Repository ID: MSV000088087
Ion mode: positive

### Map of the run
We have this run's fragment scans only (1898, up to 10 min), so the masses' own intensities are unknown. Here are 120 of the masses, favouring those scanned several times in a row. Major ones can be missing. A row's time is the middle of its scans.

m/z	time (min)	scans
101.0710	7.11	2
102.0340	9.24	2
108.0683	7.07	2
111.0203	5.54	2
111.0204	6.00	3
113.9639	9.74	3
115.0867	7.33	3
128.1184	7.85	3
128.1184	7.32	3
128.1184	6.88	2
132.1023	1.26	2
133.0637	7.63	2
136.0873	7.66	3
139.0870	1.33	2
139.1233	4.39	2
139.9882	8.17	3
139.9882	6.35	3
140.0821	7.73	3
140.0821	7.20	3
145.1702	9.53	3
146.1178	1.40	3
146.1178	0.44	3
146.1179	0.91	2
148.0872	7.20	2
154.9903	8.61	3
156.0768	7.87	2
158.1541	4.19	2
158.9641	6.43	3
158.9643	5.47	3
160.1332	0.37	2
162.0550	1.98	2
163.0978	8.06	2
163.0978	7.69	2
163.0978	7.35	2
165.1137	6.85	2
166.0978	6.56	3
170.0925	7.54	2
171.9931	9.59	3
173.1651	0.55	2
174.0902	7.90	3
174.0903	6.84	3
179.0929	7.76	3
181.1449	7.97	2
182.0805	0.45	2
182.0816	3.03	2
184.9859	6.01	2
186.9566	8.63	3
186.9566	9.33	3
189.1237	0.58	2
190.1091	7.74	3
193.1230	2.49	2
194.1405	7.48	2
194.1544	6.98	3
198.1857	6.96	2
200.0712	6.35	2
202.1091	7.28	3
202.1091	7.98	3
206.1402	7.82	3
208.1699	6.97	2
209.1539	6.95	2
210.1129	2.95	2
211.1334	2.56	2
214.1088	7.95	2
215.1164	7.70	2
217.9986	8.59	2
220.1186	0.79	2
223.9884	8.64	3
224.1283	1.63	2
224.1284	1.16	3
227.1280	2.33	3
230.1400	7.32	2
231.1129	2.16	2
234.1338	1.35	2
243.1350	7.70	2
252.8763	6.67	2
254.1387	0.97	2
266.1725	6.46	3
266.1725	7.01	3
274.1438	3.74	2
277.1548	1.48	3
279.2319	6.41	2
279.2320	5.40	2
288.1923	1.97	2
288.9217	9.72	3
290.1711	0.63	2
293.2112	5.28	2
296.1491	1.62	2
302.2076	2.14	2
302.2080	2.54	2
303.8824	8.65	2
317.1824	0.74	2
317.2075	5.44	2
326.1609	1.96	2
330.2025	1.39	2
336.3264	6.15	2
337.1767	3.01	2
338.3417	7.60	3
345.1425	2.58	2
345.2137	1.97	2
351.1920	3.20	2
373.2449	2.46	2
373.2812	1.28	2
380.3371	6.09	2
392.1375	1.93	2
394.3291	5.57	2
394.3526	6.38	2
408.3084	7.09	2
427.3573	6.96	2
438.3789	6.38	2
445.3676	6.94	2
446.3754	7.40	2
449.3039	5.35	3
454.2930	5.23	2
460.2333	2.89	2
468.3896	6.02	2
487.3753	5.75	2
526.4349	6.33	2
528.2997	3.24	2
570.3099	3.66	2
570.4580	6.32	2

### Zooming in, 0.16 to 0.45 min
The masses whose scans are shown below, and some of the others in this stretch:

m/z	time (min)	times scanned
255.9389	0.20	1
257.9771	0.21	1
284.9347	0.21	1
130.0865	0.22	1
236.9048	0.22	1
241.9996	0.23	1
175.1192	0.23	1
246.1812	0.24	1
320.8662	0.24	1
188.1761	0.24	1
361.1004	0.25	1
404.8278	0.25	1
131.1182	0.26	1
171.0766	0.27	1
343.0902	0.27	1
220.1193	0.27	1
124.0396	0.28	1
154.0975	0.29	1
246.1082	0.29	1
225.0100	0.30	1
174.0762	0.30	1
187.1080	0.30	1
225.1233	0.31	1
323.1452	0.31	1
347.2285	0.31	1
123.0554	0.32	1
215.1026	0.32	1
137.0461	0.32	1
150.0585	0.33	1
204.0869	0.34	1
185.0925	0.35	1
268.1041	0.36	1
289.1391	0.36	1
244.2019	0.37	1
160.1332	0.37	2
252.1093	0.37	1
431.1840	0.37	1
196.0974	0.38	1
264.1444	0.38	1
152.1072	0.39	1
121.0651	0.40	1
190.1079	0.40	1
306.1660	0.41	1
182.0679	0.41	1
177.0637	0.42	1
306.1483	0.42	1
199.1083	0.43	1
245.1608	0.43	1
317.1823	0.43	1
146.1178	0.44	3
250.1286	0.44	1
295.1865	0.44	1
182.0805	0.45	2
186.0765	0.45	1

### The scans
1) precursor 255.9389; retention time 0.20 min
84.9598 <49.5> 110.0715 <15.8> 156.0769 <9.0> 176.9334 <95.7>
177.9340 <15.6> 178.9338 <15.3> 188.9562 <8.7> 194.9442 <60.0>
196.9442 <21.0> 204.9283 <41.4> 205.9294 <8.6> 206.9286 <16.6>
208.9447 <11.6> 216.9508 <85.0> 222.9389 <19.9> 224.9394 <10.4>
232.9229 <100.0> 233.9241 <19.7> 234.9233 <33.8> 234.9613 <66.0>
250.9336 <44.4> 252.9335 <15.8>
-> Likely inorganic or metal-containing ion. Estimated probability 0.80.

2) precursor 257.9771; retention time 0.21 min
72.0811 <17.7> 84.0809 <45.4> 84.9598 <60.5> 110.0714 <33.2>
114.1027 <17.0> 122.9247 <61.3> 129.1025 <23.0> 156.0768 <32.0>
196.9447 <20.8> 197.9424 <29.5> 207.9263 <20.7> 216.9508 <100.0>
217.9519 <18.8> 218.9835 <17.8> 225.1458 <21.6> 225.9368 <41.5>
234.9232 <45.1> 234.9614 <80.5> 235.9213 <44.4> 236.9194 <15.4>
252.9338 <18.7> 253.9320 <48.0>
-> Likely inorganic or metal-containing ion. Estimated probability 0.65.

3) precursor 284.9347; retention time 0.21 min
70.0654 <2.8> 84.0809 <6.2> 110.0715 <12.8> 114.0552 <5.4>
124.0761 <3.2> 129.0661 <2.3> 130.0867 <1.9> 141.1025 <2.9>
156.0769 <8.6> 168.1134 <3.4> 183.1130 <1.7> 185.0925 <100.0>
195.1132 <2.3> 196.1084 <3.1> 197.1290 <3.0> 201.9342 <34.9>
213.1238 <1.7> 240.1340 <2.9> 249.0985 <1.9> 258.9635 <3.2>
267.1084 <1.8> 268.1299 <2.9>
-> Likely inorganic or metal-containing ion. A better scan would help confirm this. Estimated probability 0.78.

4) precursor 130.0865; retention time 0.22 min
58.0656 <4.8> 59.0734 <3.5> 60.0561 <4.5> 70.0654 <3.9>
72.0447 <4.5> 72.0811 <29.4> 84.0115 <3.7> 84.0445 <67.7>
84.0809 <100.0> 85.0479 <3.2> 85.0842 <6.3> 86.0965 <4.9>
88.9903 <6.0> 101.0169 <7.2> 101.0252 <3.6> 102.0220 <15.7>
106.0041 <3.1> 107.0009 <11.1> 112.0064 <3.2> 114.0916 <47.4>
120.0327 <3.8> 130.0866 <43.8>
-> C6H12NO2+; most likely C6H11NO2 as [M+H]+. No structure assigned. Estimated probability 0.89. Class: Carboxylic acids and derivatives.
Peaks: 130.0866 precursor | 86.0965 C5H12N+ | 84.0809 C5H10N+ | 84.0445 C4H6NO+ | 72.0811 C4H10N+ | 72.0447 C3H6NO+ | 58.0656 C3H8N+
Possible structures for C6H11NO2 [M+H]+ (probability): 31% Pipecolic acid, O=C(O)C1CCCCN1 | 69% not listed

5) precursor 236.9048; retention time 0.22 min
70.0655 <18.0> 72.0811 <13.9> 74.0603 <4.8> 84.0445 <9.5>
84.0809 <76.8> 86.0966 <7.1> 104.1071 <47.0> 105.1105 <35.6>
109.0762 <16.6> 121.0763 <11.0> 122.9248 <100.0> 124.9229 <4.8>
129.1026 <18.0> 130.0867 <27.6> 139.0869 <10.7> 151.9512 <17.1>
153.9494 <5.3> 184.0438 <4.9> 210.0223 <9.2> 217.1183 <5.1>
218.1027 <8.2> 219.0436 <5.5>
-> No confident formula. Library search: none.

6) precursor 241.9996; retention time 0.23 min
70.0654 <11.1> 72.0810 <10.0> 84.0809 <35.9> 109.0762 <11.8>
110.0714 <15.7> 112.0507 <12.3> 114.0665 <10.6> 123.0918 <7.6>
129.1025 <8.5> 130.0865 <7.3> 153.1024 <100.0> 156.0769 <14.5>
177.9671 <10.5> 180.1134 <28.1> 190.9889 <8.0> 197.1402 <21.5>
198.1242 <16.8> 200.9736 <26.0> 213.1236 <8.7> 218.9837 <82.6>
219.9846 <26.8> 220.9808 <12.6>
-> Likely inorganic or metal-containing ion. A better scan would help confirm this. Estimated probability 0.78.

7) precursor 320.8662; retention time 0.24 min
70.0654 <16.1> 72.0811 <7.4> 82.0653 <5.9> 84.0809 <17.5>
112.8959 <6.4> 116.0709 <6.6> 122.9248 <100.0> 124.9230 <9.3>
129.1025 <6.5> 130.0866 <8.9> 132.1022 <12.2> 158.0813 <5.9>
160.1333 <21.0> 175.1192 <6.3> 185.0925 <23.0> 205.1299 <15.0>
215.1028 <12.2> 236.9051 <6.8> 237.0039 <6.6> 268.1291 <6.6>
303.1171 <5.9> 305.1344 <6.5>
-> Likely inorganic or metal-containing ion. A better scan would help confirm this. Estimated probability 0.78.

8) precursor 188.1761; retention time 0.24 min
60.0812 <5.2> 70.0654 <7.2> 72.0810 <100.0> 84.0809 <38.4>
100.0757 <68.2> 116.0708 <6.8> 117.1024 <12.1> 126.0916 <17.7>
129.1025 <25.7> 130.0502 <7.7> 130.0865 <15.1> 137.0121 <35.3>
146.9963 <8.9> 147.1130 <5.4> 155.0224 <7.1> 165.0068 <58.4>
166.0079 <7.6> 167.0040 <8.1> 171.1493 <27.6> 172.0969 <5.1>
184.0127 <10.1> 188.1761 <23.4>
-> [M+H]+ of C9H21N3O; probably N1-Acetylspermidine, CC(=O)NCCCNCCCCN or a near isomer. Estimated probability 0.78.
Peaks: 188.1761 precursor | 171.1493 C9H19N2O+ | 129.1025 C6H13N2O+ | 117.1024 C5H13N2O+ | 100.0757 C5H10NO+ | 84.0809 C5H10N+ | 72.0810 C4H10N+ | 70.0654 C4H8N+ | 60.0812 C3H10N+
Possible structures for C9H21N3O [M+H]+ (probability): 49% N1-Acetylspermidine, CC(=O)NCCCNCCCCN | 51% not listed

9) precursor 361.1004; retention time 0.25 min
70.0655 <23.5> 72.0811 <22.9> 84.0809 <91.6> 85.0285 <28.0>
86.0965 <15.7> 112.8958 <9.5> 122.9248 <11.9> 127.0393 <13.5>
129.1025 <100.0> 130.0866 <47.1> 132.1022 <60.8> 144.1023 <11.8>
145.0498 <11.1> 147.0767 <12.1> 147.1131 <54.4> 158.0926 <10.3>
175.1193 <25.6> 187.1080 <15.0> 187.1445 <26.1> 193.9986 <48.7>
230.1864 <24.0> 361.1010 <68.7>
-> Ion formula probably C12H22KN2O8+. Another ion of the same compound would help confirm this. Estimated probability 0.62.
Peaks: 361.1010 precursor | 193.9986 C7H7KO4+• | 187.1445 C9H19N2O2+ | 187.1080 C8H15N2O3+ | 147.1131 C6H15N2O2+ | 147.0767 C5H11N2O3+ | 145.0498 C6H9O4+ | 144.1023 C7H14NO2+ | 132.1022 C6H14NO2+ | 130.0866 C6H12NO2+ | 129.1025 C6H13N2O+ | 127.0393 C6H7O3+ | 86.0965 C5H12N+ | 85.0285 C4H5O2+ | 84.0809 C5H10N+ | 72.0811 C4H10N+ | 70.0655 C4H8N+

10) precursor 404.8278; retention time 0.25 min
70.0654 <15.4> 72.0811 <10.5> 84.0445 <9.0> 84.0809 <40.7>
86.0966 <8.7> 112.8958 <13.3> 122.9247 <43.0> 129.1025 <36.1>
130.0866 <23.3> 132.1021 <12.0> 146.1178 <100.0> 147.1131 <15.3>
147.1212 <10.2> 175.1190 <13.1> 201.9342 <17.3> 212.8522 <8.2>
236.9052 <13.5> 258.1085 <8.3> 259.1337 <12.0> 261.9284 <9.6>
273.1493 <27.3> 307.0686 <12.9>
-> Fragments with one fitting formula: 147.1131 C6H15N2O2+, 146.1178 C7H16NO2+, 132.1021 C6H14NO2+, 130.0866 C6H12NO2+, 129.1025 C6H13N2O+, 86.0966 C5H12N+, 84.0809 C5H10N+, 84.0445 C4H6NO+, 72.0811 C4H10N+, 70.0654 C4H8N+. Often a marker: 84.0809 (lysine or pipecolate immonium), 70.0654 (proline immonium); isomers are possible. No confident formula. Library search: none.

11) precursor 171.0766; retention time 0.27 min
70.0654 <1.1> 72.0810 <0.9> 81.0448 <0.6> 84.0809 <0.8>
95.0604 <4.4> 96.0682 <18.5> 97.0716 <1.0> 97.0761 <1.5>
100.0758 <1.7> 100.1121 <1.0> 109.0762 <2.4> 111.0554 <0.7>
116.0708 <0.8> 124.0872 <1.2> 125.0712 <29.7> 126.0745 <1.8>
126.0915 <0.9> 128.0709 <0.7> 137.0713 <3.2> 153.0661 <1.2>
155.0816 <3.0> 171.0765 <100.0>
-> Tentatively 1-methyl-5-imidazolelactic acid, Cn1cncc1CC(O)C(=O)O (C7H10N2O3, [M+H]+). Estimated probability 0.63. Class: Azoles.
Peaks: 171.0765 precursor | 153.0661 C7H9N2O2+ | 125.0712 C6H9N2O+ | 109.0762 C6H9N2+ | 100.0758 C5H10NO+ | 97.0761 C5H9N2+ | 95.0604 C5H7N2+
Possible structures for C7H10N2O3 [M+H]+ (probability): 63% 1-methyl-5-imidazolelactic acid, Cn1cncc1CC(O)C(=O)O | 37% not listed

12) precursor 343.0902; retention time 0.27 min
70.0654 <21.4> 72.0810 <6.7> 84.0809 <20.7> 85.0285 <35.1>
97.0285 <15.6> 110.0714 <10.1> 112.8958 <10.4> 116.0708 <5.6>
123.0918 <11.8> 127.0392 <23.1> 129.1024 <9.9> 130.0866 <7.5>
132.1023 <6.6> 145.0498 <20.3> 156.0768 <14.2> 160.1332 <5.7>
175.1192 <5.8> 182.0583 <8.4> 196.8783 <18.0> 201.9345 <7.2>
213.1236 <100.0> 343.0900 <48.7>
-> [M+K]+ of C12H20N2O7; a weak lead is Deoxyfructosazine, OCC(O)C(O)Cc1cnc(C(O)C(O)C(O)CO)cn1 or something close to it. Estimated probability 0.65. Class: Diazines. Another ion of the same compound would help confirm this.
Peaks: 343.0900 precursor | 213.1236 C10H17N2O3+ | 182.0583 C7H13KNO2+ | 160.1332 C8H18NO2+ | 145.0498 C6H9O4+ | 132.1023 C6H14NO2+ | 130.0866 C6H12NO2+ | 129.1024 C6H13N2O+ | 127.0392 C6H7O3+ | 123.0918 C7H11N2+ | 116.0708 C5H10NO2+ | 97.0285 C5H5O2+ | 85.0285 C4H5O2+ | 84.0809 C5H10N+ | 72.0810 C4H10N+ | 70.0654 C4H8N+

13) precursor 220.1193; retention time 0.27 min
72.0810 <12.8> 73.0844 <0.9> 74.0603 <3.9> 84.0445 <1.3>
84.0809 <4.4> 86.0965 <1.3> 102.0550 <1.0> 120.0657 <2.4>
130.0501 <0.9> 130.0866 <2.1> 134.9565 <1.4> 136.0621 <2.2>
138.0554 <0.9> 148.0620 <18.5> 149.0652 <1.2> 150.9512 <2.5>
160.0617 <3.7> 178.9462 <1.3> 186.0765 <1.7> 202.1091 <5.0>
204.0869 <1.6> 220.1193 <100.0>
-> [M+H]+ of C10H13N5O; probably Zeatin, CC(=CCNc1nc[nH]c2ncnc1-2)CO or a near isomer. Estimated probability 0.76.
Peaks: 220.1193 precursor | 202.1091 C10H12N5+ | 160.0617 C7H6N5+ | 148.0620 C6H6N5+ | 136.0621 C5H6N5+ | 84.0809 C5H10N+ | 84.0445 C4H6NO+ | 74.0603 C3H8NO+ | 72.0810 C4H10N+
Possible structures for C10H13N5O [M+H]+ (probability): 47% Zeatin, CC(=CCNc1nc[nH]c2ncnc1-2)CO | 6% 1-(7H-purin-6-yl)piperidin-4-ol, OC1CCN(c2ncnc3nc[nH]c23)CC1 | 47% not listed

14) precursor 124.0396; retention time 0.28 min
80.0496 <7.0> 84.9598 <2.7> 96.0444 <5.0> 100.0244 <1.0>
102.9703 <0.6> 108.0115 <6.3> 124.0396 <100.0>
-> Tentatively nicotinic acid, O=C(O)c1cccnc1 (C6H5NO2, [M+H]+). Estimated probability 0.62. Class: Pyridines and derivatives.
Peaks: 124.0396 precursor | 96.0444 C5H6NO+ | 80.0496 C5H6N+
Possible structures for C6H5NO2 [M+H]+ (probability): 62% nicotinic acid, O=C(O)c1cccnc1 | 9% Isonicotinic acid, O=C(O)c1ccncc1 | 3% 1,4-dihydrofuro[3,4-b]pyrrol-6-one, O=C1OCc2cc[nH]c21 | 26% not listed

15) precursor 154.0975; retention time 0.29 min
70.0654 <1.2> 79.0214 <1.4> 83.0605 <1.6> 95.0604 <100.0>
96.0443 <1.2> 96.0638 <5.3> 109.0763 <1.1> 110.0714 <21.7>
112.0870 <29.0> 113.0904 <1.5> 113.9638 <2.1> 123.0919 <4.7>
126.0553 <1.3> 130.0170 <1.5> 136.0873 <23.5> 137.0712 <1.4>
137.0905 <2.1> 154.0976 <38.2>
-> [M+H]+ of C7H11N3O, probably N-Acetylhistamine, CC(=O)NCCc1c[nH]cn1. Estimated probability 0.86.
Peaks: 154.0976 precursor | 136.0873 C7H10N3+ | 112.0870 C5H10N3+ | 110.0714 C5H8N3+ | 95.0604 C5H7N2+
Possible structures for C7H11N3O [M+H]+ (probability): 86% N-Acetylhistamine, CC(=O)NCCc1c[nH]cn1 | 14% not listed

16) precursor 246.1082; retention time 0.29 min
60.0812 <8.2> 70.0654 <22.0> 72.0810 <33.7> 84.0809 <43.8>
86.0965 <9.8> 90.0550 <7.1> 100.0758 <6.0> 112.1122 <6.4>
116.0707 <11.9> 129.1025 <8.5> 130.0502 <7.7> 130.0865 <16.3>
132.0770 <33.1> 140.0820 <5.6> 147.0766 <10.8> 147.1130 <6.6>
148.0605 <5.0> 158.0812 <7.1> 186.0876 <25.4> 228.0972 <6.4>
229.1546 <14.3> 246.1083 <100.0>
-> The ion is C9H16N3O5+. Estimated probability 0.97.
Peaks: 246.1083 precursor | 186.0876 C7H12N3O3+ | 158.0812 C7H12NO3+ | 148.0605 C5H10NO4+ | 147.1130 C6H15N2O2+ | 147.0766 C5H11N2O3+ | 140.0820 C6H10N3O+ | 132.0770 C4H10N3O2+ | 130.0865 C6H12NO2+ | 130.0502 C5H8NO3+ | 129.1025 C6H13N2O+ | 116.0707 C5H10NO2+ | 112.1122 C7H14N+ | 100.0758 C5H10NO+ | 90.0550 C3H8NO2+ | 86.0965 C5H12N+ | 84.0809 C5H10N+ | 72.0810 C4H10N+ | 70.0654 C4H8N+ | 60.0812 C3H10N+

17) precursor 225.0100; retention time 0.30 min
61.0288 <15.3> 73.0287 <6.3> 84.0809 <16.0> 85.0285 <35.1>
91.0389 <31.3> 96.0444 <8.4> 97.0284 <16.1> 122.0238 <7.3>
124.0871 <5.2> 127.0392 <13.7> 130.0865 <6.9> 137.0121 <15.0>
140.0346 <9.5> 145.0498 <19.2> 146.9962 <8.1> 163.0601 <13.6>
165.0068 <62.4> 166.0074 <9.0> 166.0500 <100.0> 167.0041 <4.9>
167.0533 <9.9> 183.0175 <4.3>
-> No confident formula. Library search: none.

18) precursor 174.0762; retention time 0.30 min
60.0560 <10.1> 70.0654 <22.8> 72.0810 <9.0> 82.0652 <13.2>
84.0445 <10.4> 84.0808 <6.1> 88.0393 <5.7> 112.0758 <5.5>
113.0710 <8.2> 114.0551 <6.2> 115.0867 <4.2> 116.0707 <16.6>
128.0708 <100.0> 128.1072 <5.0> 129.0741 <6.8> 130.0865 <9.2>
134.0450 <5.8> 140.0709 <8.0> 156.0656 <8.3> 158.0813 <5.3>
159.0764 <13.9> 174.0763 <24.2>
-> C7H12NO4+; most likely C7H11NO4 as [M+H]+. No structure assigned. Estimated probability 0.94. Class: Carboxylic acids and derivatives.
Peaks: 174.0763 precursor | 156.0656 C7H10NO3+ | 134.0450 C4H8NO4+ | 130.0865 C6H12NO2+ | 128.0708 C6H10NO2+ | 116.0707 C5H10NO2+ | 114.0551 C5H8NO2+ | 112.0758 C6H10NO+ | 88.0393 C3H6NO2+ | 84.0808 C5H10N+ | 84.0445 C4H6NO+ | 82.0652 C5H8N+ | 72.0810 C4H10N+ | 70.0654 C4H8N+

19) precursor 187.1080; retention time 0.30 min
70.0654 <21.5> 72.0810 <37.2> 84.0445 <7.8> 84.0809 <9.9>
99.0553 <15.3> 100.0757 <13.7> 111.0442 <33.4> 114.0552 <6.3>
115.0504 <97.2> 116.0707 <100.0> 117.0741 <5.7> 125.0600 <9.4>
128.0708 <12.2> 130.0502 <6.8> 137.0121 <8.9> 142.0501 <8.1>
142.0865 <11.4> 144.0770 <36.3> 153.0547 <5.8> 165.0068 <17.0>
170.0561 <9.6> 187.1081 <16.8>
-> C8H15N2O3+; most likely C8H14N2O3 as [M+H]+. No structure assigned. Estimated probability 0.93. Class: Carboxylic acids and derivatives.
Peaks: 187.1081 precursor | 142.0865 C7H12NO2+ | 142.0501 C6H8NO3+ | 130.0502 C5H8NO3+ | 128.0708 C6H10NO2+ | 125.0600 C7H9O2+ | 116.0707 C5H10NO2+ | 115.0504 C4H7N2O2+ | 114.0552 C5H8NO2+ | 111.0442 C6H7O2+ | 100.0757 C5H10NO+ | 99.0553 C4H7N2O+ | 84.0809 C5H10N+ | 84.0445 C4H6NO+ | 72.0810 C4H10N+ | 70.0654 C4H8N+
Possible structures for C8H14N2O3 [M+H]+ (probability): 47% Alanyl-proline, CC(N)C(=O)N1CCCC1C(=O)O | 4% 1-[2-(methylamino)acetyl]pyrrolidine-2-carboxylic acid, CNCC(=O)N1CCCC1C(=O)O | 49% not listed

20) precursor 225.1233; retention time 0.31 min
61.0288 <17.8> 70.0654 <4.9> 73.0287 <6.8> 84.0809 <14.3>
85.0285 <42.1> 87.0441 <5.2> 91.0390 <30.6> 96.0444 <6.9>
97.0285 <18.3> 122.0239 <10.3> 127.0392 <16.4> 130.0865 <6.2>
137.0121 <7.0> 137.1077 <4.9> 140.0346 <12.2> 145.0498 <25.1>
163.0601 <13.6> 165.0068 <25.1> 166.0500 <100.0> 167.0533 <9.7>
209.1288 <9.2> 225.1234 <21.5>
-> Losses from the precursor: C3H9N to 166.0500. Fragments with one fitting formula: 140.0346 C6H6NO3+, 130.0865 C6H12NO2+, 127.0392 C6H7O3+, 97.0285 C5H5O2+, 96.0444 C5H6NO+, 91.0390 C3H7O3+, 87.0441 C4H7O2+, 85.0285 C4H5O2+, 84.0809 C5H10N+, 73.0287 C3H5O2+, 61.0288 C2H5O2+. Formula candidates: C11H17N2O3+, score 0.27. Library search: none.

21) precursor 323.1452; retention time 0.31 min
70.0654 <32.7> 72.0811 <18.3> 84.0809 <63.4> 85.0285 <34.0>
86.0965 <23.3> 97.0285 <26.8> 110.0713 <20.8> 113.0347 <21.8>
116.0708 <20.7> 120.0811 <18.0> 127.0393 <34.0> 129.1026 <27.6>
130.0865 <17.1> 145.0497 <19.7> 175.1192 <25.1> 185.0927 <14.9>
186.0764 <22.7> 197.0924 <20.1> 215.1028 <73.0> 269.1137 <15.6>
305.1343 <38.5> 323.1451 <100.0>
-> Ion formula probably C12H23N2O8+. Estimated probability 0.80.
Peaks: 323.1451 precursor | 305.1343 C12H21N2O7+ | 269.1137 C12H17N2O5+ | 215.1028 C9H15N2O4+ | 197.0924 C9H13N2O3+ | 186.0764 C8H12NO4+ | 185.0927 C8H13N2O3+ | 145.0497 C6H9O4+ | 130.0865 C6H12NO2+ | 129.1026 C6H13N2O+ | 127.0393 C6H7O3+ | 120.0811 C8H10N+ | 116.0708 C5H10NO2+ | 113.0347 C4H5N2O2+ | 97.0285 C5H5O2+ | 86.0965 C5H12N+ | 85.0285 C4H5O2+ | 84.0809 C5H10N+ | 72.0811 C4H10N+ | 70.0654 C4H8N+

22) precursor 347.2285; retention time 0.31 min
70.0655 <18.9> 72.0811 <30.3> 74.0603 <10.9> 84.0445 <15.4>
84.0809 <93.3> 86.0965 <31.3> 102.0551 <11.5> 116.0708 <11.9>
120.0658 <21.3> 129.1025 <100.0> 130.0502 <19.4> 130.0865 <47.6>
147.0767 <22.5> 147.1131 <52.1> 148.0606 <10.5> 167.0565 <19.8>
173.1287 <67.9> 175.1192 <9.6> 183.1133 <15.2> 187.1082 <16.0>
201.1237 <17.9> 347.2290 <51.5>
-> C15H31N4O5+; most likely C15H30N4O5 as [M+H]+. No structure assigned. Estimated probability 0.94. Class: Polypeptides.
Peaks: 347.2290 precursor | 201.1237 C9H17N2O3+ | 187.1082 C8H15N2O3+ | 183.1133 C9H15N2O2+ | 175.1192 C6H15N4O2+ | 173.1287 C8H17N2O2+ | 167.0565 C6H7N4O2+ | 148.0606 C5H10NO4+ | 147.1131 C6H15N2O2+ | 147.0767 C5H11N2O3+ | 130.0865 C6H12NO2+ | 130.0502 C5H8NO3+ | 129.1025 C6H13N2O+ | 120.0658 C4H10NO3+ | 116.0708 C5H10NO2+ | 102.0551 C4H8NO2+ | 86.0965 C5H12N+ | 84.0809 C5H10N+ | 84.0445 C4H6NO+ | 74.0603 C3H8NO+ | 72.0811 C4H10N+ | 70.0655 C4H8N+
Possible structures for C15H30N4O5 [M+H]+ (probability): 13% isoleucylseryllysine, CCC(C)C(N)C(=O)NC(CO)C(=O)NC(CCCCN)C(=O)O | 9% Leu-Ser-Lys, CC(C)CC(N)C(=O)NC(CO)C(=O)NC(CCCCN)C(=O)O | 6% serylisoleucyllysine, CCC(C)C(NC(=O)C(N)CO)C(=O)NC(CCCCN)C(=O)O | 5% serylleucyllysine, CC(C)CC(NC(=O)C(N)CO)C(=O)NC(CCCCN)C(=O)O | 67% not listed

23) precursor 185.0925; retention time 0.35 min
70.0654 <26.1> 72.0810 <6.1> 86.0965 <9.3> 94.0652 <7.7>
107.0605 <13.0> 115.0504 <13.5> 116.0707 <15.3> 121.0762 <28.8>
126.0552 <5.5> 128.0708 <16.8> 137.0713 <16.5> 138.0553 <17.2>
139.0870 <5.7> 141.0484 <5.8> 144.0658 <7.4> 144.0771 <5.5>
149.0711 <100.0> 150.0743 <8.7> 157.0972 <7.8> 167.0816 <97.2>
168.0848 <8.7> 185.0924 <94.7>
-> The ion is C8H13N2O3+. Estimated probability 0.99.
Peaks: 185.0924 precursor | 167.0816 C8H11N2O2+ | 157.0972 C7H13N2O2+ | 149.0711 C8H9N2O+ | 144.0658 C6H10NO3+ | 139.0870 C7H11N2O+ | 138.0553 C7H8NO2+ | 137.0713 C7H9N2O+ | 128.0708 C6H10NO2+ | 126.0552 C6H8NO2+ | 121.0762 C7H9N2+ | 116.0707 C5H10NO2+ | 115.0504 C4H7N2O2+ | 107.0605 C6H7N2+ | 94.0652 C6H8N+ | 86.0965 C5H12N+ | 72.0810 C4H10N+ | 70.0654 C4H8N+

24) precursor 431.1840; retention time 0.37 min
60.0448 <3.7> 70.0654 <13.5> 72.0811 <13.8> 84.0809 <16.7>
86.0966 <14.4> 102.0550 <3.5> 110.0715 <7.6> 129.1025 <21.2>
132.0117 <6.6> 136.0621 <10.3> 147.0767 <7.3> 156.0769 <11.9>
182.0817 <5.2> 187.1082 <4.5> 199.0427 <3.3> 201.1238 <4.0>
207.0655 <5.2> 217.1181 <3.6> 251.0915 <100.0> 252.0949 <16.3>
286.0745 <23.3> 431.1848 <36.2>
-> Fragments with one fitting formula: 156.0769 C6H10N3O2+, 147.0767 C5H11N2O3+, 136.0621 C5H6N5+, 129.1025 C6H13N2O+, 110.0715 C5H8N3+, 86.0966 C5H12N+, 84.0809 C5H10N+, 72.0811 C4H10N+, 70.0654 C4H8N+. Often a marker: 84.0809 (lysine or pipecolate immonium); isomers are possible. No confident formula. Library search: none.

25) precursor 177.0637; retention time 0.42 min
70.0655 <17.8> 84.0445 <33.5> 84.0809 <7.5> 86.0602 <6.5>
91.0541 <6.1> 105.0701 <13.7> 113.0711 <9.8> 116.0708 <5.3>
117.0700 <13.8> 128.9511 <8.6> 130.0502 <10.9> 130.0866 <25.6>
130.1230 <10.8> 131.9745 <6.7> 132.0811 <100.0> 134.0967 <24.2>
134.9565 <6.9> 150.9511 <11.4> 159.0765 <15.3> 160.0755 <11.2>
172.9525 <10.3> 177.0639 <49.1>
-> The ion is C7H10N2NaO2+. Another ion of the same compound would help confirm this. Much of the strong signal is not assigned to this ion.

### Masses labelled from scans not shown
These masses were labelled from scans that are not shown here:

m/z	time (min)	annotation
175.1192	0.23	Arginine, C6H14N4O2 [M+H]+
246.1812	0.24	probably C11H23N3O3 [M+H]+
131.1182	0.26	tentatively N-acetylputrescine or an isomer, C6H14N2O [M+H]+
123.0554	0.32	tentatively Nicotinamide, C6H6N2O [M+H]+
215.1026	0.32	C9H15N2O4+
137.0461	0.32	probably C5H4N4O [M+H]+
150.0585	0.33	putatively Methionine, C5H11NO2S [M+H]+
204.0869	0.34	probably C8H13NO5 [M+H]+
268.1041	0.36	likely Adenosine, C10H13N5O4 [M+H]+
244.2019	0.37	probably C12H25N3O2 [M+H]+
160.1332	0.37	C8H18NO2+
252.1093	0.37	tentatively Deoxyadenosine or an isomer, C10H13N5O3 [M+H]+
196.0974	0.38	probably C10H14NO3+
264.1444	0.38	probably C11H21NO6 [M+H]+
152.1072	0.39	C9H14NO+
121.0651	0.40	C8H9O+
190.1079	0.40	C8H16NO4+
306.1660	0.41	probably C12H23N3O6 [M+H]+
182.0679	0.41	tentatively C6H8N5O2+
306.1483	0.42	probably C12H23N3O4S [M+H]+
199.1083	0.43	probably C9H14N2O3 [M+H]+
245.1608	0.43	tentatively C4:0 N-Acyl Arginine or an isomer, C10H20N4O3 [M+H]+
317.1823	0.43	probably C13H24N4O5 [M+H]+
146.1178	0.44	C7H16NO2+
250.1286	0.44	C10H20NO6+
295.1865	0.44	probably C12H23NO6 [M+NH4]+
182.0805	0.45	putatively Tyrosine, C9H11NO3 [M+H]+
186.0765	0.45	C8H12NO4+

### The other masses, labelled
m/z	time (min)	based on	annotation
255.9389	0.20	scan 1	probably an inorganic or metal-containing ion
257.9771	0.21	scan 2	probably an inorganic or metal-containing ion
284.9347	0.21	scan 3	probably an inorganic or metal-containing ion
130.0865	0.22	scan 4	probably C6H11NO2 [M+H]+
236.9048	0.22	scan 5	unassigned
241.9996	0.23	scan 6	probably an inorganic or metal-containing ion
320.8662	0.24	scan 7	probably an inorganic or metal-containing ion
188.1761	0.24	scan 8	likely N1-Acetylspermidine or an isomer, C9H21N3O [M+H]+
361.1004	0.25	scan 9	tentatively C12H22KN2O8+
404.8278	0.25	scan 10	unassigned
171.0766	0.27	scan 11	tentatively 1-methyl-5-imidazolelactic acid, C7H10N2O3 [M+H]+
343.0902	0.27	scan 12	tentatively Deoxyfructosazine or an isomer, C12H20N2O7 [M+K]+
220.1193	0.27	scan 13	likely Zeatin or an isomer, C10H13N5O [M+H]+
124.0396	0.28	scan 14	tentatively nicotinic acid, C6H5NO2 [M+H]+
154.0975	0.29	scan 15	likely N-Acetylhistamine, C7H11N3O [M+H]+
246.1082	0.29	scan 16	C9H16N3O5+
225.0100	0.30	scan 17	unassigned
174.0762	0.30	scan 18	probably C7H11NO4 [M+H]+
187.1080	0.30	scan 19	probably C8H14N2O3 [M+H]+
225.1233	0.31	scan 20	unassigned
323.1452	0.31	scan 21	tentatively C12H23N2O8+
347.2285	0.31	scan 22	probably C15H30N4O5 [M+H]+
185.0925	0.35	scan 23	C8H13N2O3+
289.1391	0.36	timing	probably [M+H-NH3]+ of the molecule that gives 306.1660 (C12H23N3O6)
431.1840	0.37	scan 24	unassigned
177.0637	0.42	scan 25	probably C7H10N2NaO2+ (the spectrum may be mixed)

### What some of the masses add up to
- At 0.41 min, 2 masses probably come from one molecule, C12H23N3O6: 306.1660 [M+H]+ and 289.1391 [M+H-NH3]+.